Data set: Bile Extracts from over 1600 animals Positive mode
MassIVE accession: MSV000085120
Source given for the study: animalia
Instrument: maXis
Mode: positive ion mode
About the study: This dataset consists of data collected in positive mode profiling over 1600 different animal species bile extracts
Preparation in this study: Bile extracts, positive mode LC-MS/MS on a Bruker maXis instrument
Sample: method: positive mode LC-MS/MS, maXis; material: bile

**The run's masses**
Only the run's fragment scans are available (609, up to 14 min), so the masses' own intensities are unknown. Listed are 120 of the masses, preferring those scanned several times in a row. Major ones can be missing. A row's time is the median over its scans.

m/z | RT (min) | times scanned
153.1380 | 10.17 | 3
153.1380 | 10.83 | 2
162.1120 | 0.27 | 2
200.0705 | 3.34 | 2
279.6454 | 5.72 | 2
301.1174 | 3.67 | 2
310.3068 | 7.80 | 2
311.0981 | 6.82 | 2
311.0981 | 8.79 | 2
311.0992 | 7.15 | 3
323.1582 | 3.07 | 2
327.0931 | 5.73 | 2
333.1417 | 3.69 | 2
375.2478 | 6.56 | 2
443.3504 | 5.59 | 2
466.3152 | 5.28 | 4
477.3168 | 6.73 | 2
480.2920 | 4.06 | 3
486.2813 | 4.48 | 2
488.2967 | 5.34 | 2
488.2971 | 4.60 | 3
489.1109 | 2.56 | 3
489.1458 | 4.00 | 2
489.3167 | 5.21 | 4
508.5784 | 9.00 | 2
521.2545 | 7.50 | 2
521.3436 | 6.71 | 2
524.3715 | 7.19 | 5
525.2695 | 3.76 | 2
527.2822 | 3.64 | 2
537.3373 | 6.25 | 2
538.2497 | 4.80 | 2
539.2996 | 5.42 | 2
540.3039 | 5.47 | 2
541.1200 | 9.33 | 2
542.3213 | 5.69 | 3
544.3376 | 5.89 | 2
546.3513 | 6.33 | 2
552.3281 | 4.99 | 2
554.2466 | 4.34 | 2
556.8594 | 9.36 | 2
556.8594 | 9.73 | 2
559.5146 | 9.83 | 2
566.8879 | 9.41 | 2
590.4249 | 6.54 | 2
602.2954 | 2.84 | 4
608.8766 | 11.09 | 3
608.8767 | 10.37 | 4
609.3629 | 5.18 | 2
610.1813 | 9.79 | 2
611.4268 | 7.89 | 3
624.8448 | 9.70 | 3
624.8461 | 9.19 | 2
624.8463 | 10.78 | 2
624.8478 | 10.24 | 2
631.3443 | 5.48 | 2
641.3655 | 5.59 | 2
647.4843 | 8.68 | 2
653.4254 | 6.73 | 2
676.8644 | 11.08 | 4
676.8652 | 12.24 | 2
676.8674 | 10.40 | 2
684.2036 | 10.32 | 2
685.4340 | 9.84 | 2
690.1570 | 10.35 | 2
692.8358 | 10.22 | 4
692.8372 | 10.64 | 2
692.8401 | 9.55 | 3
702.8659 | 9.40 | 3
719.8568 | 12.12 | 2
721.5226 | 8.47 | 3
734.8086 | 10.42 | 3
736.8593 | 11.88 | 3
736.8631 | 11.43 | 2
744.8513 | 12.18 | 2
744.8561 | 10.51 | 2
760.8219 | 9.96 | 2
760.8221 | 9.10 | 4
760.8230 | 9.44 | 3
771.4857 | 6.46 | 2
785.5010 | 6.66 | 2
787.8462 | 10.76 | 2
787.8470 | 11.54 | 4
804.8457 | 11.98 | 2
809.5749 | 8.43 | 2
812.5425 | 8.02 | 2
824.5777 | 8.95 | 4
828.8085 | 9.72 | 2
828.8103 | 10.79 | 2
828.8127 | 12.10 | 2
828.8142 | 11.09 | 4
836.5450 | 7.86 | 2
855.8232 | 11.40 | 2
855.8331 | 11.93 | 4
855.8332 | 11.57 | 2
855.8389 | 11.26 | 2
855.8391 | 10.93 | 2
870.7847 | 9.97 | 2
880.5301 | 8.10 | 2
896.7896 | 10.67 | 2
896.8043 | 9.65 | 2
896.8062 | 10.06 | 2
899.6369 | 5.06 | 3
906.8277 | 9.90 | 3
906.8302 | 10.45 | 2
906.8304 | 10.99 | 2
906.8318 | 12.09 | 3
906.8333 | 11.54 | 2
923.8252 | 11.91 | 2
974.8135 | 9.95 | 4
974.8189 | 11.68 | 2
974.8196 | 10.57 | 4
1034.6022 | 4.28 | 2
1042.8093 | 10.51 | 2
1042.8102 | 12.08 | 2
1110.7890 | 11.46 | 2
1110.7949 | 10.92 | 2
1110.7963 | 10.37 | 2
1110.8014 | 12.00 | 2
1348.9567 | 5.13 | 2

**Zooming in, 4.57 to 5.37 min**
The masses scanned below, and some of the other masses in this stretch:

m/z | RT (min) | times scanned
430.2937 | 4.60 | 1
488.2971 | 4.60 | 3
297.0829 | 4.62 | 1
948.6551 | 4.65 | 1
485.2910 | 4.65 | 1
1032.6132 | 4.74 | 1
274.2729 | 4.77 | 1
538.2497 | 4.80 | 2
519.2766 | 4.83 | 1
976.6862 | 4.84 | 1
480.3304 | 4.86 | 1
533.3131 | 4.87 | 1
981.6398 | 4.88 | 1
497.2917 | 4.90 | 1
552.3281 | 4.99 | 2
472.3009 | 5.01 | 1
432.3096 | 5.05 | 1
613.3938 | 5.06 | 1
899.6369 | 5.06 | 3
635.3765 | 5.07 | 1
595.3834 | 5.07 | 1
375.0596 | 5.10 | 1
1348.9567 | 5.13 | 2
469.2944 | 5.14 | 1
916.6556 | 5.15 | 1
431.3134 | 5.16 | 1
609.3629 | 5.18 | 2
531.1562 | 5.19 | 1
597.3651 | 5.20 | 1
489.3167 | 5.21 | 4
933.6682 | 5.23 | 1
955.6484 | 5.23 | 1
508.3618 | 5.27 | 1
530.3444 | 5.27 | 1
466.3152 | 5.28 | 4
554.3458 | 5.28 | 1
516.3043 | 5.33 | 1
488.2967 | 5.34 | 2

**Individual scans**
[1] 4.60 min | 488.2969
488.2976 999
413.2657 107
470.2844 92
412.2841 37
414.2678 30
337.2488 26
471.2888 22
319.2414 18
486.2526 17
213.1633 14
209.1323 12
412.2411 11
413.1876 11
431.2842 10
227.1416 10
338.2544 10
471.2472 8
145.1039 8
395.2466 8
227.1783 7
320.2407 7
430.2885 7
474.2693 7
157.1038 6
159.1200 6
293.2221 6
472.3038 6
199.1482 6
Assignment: Composition C26H43NNaO6+; not identified further.
Peaks:
488.2976 precursor
470.2844 C26H41NNaO5+
413.2657 C24H38NaO4+
337.2488 C22H34NaO+
320.2407 C16H34NO5+
213.1633 C16H21+
209.1323 C16H17+
199.1482 C15H19+

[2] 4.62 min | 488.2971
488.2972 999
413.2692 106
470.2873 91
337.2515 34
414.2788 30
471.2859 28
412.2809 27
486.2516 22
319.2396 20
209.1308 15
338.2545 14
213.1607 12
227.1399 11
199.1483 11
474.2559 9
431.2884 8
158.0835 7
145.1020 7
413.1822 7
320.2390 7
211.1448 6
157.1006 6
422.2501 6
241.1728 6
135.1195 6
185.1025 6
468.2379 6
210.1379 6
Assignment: Composition C26H43NNaO6+; not identified further.
Peaks:
488.2972 precursor
470.2873 C26H41NNaO5+
413.2692 C26H37O4+
320.2390 C23H30N+
227.1399 C14H20NaO+
199.1483 C15H19+
157.1006 C12H13+
145.1020 C11H13+

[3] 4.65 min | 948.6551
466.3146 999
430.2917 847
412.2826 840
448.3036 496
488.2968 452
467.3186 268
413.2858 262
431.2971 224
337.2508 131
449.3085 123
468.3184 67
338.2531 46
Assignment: Best ion formula, uncertain: C52H90N3O12+. This ion alone may not settle the call.
Peaks:
337.2508 C24H33O+

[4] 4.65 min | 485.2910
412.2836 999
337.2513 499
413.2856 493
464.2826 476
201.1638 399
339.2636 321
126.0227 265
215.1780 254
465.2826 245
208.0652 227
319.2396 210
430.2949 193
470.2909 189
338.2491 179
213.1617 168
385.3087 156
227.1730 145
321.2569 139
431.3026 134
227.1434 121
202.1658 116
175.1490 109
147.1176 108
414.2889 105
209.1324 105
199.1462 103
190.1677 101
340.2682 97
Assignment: Best ion formula, uncertain: C26H45O6S+. This scan alone may not settle the call.

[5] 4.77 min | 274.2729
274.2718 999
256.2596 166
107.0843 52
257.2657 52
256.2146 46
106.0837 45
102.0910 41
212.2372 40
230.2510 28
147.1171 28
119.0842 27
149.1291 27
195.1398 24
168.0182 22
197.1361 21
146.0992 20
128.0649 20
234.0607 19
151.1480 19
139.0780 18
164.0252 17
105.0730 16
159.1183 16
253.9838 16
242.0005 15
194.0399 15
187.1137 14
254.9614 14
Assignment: Best ion formula, uncertain: C16H36NO2+.

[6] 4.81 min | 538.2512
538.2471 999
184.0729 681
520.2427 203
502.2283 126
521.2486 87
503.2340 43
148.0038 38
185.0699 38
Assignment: Precursor loses H2O to 520.2427, 2 H2O to 502.2283. Formula: undetermined. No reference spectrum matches.

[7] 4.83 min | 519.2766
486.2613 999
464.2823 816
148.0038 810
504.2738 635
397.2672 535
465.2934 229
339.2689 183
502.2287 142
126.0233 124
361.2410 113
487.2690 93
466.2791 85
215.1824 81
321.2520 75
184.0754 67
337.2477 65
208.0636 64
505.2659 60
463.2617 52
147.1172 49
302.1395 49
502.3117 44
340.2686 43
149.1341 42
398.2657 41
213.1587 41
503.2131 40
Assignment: Best ion formula, uncertain: C27H44NaO6S+. This ion alone may not settle the call. Some main peaks are unassigned, so the spectrum may be mixed.

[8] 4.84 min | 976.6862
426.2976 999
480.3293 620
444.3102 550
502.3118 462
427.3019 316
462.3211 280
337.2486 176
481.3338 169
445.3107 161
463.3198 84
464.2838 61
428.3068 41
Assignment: Best ion formula, uncertain: C54H94N3O12+. This ion alone may not settle the call.
Peaks:
464.2838 C22H42NO9+
463.3198 C31H43O3+
462.3211 C27H44NO5+
444.3102 C27H42NO4+
337.2486 C19H33N2O3+

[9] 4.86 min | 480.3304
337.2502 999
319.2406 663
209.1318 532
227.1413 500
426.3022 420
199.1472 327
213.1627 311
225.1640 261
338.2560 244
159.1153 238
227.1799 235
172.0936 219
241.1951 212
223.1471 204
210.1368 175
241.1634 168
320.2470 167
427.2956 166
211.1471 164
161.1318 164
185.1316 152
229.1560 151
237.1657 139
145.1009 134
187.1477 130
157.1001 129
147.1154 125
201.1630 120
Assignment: Level 2: Ala-CA | C27H45NO6 | [M+H]+ | CC(NC(=O)CCC(C)C1CCC2C3C(O)CC4CC(O)CCC4(C)C3CC(O)C12C)C(=O)O.
Peaks:
426.3022 C27H40NO3+
337.2502 C24H33O+
319.2406 C24H31+
241.1951 C18H25+
227.1799 C17H23+
227.1413 C16H19O+
225.1640 C17H21+
223.1471 C17H19+
213.1627 C16H21+
211.1471 C16H19+
209.1318 C16H17+
201.1630 C15H21+
199.1472 C15H19+
187.1477 C14H19+
185.1316 C14H17+
161.1318 C12H17+
159.1153 C12H15+
157.1001 C12H13+
147.1154 C11H15+
145.1009 C11H13+

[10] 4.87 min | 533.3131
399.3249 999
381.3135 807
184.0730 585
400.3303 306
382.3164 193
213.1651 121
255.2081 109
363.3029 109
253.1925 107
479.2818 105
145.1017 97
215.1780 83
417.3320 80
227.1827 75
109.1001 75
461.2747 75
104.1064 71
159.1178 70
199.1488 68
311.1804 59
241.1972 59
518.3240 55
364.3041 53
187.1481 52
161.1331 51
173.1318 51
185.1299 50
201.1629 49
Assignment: Precursor loses 3 H2O to 479.2818. Fragments with one fitting formula: 161.1331 C12H17+, 159.1178 C12H15+, 145.1017 C11H13+, 104.1064 C5H14NO+. Formula: undetermined. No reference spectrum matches.

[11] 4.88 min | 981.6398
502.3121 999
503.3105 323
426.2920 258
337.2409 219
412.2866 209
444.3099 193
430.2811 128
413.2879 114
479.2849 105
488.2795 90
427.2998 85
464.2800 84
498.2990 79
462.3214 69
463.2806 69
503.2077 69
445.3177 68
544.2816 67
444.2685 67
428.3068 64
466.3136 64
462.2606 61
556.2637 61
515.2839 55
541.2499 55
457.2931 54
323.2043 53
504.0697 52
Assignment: Elutes with scan 9, and together they fit one molecule, C27H45NO6, as [M+H]+ there and [2M+Na]+ here. So this ion is probably C54H90N2NaO12+.
Peaks:
430.2811 C22H40NO7+
337.2409 C23H31NO+•
323.2043 C15H31O7+

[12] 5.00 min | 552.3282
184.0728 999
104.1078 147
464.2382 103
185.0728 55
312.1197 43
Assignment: Likely formula C26H50NO9P ([M+H]+, ion C26H51NO9P+).
Peaks:
464.2382 C21H39NO8P+
312.1197 C11H23NO7P+
184.0728 C5H15NO4P+
104.1078 C5H14NO+

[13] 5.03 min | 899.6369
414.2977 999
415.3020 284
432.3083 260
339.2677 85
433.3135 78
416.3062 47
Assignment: Composition C52H87N2O10+; not identified further.
Peaks:
432.3083 C26H42NO4+
414.2977 C26H40NO3+
339.2677 C24H35O+

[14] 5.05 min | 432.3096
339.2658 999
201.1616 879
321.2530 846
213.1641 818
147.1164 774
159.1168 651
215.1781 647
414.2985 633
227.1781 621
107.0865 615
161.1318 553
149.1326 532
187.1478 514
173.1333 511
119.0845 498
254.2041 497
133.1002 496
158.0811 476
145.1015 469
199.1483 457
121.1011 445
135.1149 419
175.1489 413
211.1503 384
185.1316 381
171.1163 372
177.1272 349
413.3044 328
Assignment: Composition C26H42NO4+; not identified further. May be an in-source fragment.
Peaks:
414.2985 C26H40NO3+
339.2658 C24H35O+
254.2041 C19H26+•
227.1781 C17H23+
215.1781 C16H23+
213.1641 C16H21+
199.1483 C15H19+
187.1478 C14H19+
185.1316 C14H17+
177.1272 C12H17O+
175.1489 C13H19+
173.1333 C13H17+
171.1163 C13H15+
161.1318 C12H17+
159.1168 C12H15+
158.0811 C7H12NO3+
149.1326 C11H17+
147.1164 C11H15+
145.1015 C11H13+
133.1002 C10H13+
121.1011 C9H13+
119.0845 C9H11+
107.0865 C8H11+

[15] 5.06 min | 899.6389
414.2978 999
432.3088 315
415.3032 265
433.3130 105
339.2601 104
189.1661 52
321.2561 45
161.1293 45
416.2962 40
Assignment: Composition C52H87N2O10+; not identified further.
Peaks:
432.3088 C26H42NO4+
416.2962 C29H38NO+
414.2978 C26H40NO3+
321.2561 C24H33+
161.1293 C7H17N2O2+

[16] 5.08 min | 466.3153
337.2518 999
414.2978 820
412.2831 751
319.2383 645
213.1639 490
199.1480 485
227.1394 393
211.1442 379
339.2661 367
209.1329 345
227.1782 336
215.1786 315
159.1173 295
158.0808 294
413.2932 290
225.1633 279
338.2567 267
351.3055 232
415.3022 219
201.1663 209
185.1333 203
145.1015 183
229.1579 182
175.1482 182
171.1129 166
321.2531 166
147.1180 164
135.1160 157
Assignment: Tentative: glycocholic acid (C26H43NO6, [M+H]+), CC(CCC(=O)NCC(=O)O)C1CCC2C3C(O)CC4CC(O)CCC4(C)C3CC(O)C12C, or a close isomer.
Peaks:
413.2932 C26H39NO3+•
412.2831 C26H38NO3+
337.2518 C24H33O+
229.1579 C16H21O+
227.1782 C17H23+
225.1633 C17H21+
213.1639 C16H21+
209.1329 C16H17+
199.1480 C15H19+
185.1333 C14H17+
175.1482 C13H19+
159.1173 C12H15+
158.0808 C7H12NO3+
145.1015 C11H13+

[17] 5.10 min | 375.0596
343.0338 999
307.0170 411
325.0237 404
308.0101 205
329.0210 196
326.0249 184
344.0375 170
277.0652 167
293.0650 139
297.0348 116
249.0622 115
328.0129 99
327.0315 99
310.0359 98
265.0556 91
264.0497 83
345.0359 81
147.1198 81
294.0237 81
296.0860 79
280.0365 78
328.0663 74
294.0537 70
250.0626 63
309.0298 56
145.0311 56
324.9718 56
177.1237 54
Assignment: Precursor loses CH4O to 343.0338. Candidate ion formulas, none certain: C12H15N4O8S+ 0.11. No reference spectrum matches.

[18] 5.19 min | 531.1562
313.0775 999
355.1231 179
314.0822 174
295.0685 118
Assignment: Precursor loses C6H8O6 to 355.1231. Candidate ion formulas, none certain: C20H27N4O13+ 0.11. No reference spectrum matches.

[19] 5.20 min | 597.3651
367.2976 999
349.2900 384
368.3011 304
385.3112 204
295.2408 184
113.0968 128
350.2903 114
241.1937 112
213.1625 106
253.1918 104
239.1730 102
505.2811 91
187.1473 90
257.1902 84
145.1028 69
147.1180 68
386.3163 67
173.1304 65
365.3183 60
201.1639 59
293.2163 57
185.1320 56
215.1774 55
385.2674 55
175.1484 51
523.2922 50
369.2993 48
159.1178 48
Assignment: Best ion formula, uncertain: C32H53O10+.
Peaks:
523.2922 C28H43O9+
385.3112 C26H41O2+
367.2976 C26H39O+
365.3183 C27H41+
295.2408 C22H31+
257.1902 C18H25O+
241.1937 C18H25+
215.1774 C16H23+
213.1625 C16H21+
201.1639 C15H21+
187.1473 C14H19+
185.1320 C14H17+
175.1484 C13H19+
159.1178 C12H15+
113.0968 C7H13O+

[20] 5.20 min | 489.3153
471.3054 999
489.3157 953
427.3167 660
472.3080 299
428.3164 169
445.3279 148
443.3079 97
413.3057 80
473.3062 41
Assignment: Likely formula C27H46O6 ([M+Na]+, ion C27H46NaO6+).
Peaks:
489.3157 precursor
471.3054 C27H44NaO5+
445.3279 C26H46NaO4+
427.3167 C26H44NaO3+
413.3057 C27H41O3+
Chance of each structure for C27H46O6 [M+Na]+:
CC(CCC(O)C(C)C(=O)O)C1CCC2C3C(O)CC4CC(O)CCC4(C)C3CC(O)C12C 7%
CC(CCCC(C)(O)C(=O)O)C1CCC2C3C(O)CC4CC(O)CCC4(C)C3CC(O)C12C 5%
other 88%

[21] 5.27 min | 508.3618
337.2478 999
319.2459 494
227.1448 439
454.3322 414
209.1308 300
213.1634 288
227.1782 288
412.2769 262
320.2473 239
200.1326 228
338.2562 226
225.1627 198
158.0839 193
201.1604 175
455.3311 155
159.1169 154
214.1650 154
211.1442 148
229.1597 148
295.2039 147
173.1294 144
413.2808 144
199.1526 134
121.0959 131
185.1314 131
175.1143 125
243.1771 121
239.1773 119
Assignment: [M+H]+ of C29H49NO6; best candidate, uncertain: CC(C)OC(=O)CNC(=O)CCC(C)C1CCC2C3C(O)CC4CC(O)CCC4(C)C3CC(O)C12C.
Peaks:
454.3322 C29H44NO3+
319.2459 C17H35O5+
239.1773 C18H23+
229.1597 C16H21O+
227.1782 C17H23+
225.1627 C17H21+
213.1634 C16H21+
209.1308 C16H17+
185.1314 C14H17+
159.1169 C12H15+
Chance of each structure for C29H49NO6 [M+H]+:
CC(C)OC(=O)CNC(=O)CCC(C)C1CCC2C3C(O)CC4CC(O)CCC4(C)C3CC(O)C12C 58%
Val-CA, CC(C)C(NC(=O)CCC(C)C1CCC2C3C(O)CC4CC(O)CCC4(C)C3CC(O)C12C)C(=O)O 3%
other 39%

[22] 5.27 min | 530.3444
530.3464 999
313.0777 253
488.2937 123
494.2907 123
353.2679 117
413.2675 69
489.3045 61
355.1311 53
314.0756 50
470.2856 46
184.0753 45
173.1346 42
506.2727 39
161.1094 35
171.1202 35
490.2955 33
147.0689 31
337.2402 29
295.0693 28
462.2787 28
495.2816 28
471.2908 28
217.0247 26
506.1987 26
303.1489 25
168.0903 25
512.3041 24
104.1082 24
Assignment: Appears at about the same time as scan 21, and together they fit one molecule, C29H49NO6, as [M+H]+ there and [M+Na]+ here. That would make the ion C29H49NNaO6+.

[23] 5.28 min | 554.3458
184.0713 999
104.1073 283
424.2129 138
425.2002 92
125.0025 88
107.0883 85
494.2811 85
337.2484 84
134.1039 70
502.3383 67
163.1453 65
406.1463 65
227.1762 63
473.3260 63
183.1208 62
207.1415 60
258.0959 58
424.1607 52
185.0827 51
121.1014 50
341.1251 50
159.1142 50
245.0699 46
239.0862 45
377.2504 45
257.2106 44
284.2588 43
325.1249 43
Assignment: Likely formula C26H52NO9P ([M+H]+, ion C26H53NO9P+). This scan alone may not settle the call.
Peaks:
337.2484 C17H38O4P+
284.2588 C17H34NO2+
258.0959 C11H16NO6+
257.2106 C15H29O3+
121.1014 C9H13+
104.1073 C5H14NO+
Chance of each structure for C26H52NO9P [M+H]+:
CC(=O)OC(COCCCCCCCCCCCCCCCC(=O)O)COP(=O)([O-])OCC[N+](C)(C)C 7%
other 93%

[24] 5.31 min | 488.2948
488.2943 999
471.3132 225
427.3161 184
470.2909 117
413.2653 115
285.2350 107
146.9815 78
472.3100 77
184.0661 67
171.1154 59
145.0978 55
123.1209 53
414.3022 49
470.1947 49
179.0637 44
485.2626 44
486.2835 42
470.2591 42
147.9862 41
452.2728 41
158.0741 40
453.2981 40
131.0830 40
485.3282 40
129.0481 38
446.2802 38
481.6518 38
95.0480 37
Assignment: This mass peaks at the same time as that of scan 16, and the two masses fit one molecule, C26H43NO6, as [M+H]+ there and [M+Na]+ here. That would make the ion C26H43NNaO6+.

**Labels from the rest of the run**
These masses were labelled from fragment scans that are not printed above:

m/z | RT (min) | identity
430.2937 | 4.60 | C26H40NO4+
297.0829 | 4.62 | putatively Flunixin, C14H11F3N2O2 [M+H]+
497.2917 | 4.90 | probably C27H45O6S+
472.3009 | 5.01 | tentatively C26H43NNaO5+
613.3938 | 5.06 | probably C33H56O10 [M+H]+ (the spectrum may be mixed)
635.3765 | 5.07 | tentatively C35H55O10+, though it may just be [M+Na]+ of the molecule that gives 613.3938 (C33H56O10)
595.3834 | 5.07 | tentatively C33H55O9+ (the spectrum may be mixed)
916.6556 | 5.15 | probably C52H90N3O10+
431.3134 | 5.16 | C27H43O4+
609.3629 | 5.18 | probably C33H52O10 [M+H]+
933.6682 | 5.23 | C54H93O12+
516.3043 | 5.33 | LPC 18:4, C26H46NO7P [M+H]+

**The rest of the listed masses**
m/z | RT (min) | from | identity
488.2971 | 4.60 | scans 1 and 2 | C26H43NNaO6+
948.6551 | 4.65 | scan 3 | tentatively C52H90N3O12+
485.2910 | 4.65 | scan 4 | tentatively C26H45O6S+
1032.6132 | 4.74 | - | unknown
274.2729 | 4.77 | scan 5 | tentatively C16H36NO2+
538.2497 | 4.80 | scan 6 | unknown
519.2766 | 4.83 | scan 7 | tentatively C27H44NaO6S+ (the spectrum may be mixed)
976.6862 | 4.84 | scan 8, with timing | probably [2M+NH4]+ of the molecule that gives 480.3304 (putatively Ala-CA)
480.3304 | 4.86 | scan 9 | putatively Ala-CA, C27H45NO6 [M+H]+
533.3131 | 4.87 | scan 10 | unknown
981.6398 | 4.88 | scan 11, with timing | probably [2M+Na]+ of the molecule that gives 480.3304 (putatively Ala-CA)
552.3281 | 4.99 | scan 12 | probably C26H50NO9P [M+H]+
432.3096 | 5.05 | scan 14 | C26H42NO4+
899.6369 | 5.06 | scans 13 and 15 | C52H87N2O10+
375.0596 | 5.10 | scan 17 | unknown
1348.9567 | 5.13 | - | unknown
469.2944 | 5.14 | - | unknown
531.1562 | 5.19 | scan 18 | unknown
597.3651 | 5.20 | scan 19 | tentatively C32H53O10+
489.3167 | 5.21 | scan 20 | probably C27H46O6 [M+Na]+
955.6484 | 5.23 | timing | probably [2M+Na]+ of the molecule that gives 489.3167 (C27H46O6)
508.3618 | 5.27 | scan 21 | tentatively CC(C)OC(=O)CNC(=O)CCC(C)C1CCC2C3C(O)CC4CC(O)CCC4(C)C3CC(O)C12C, C29H49NO6 [M+H]+
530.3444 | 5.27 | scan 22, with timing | probably [M+Na]+ of the molecule that gives 508.3618 (C29H49NO6)
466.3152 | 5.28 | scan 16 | tentatively glycocholic acid or an isomer, C26H43NO6 [M+H]+
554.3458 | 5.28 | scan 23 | probably C26H52NO9P [M+H]+
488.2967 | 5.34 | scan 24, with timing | probably [M+Na]+ of the molecule that gives 466.3152 (tentatively glycocholic acid or an isomer)

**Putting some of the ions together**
- At 4.86 min, 3 masses probably come from one molecule, putatively Ala-CA (C27H45NO6): 480.3304 [M+H]+, 981.6398 [2M+Na]+ and 976.6862 [2M+NH4]+.
- At 5.21 min, 2 masses probably come from one molecule, C27H46O6: 489.3167 [M+Na]+ and 955.6484 [2M+Na]+.
- At 5.27 min, 2 masses probably come from one molecule, tentatively CC(C)OC(=O)CNC(=O)CCC(C)C1CCC2C3C(O)CC4CC(O)CCC4(C)C3CC(O)C12C (C29H49NO6): 508.3618 [M+H]+ and 530.3444 [M+Na]+.
- At 5.28 min, 2 masses probably come from one molecule, tentatively glycocholic acid or an isomer (C26H43NO6): 466.3152 [M+H]+ and 488.2967 [M+Na]+.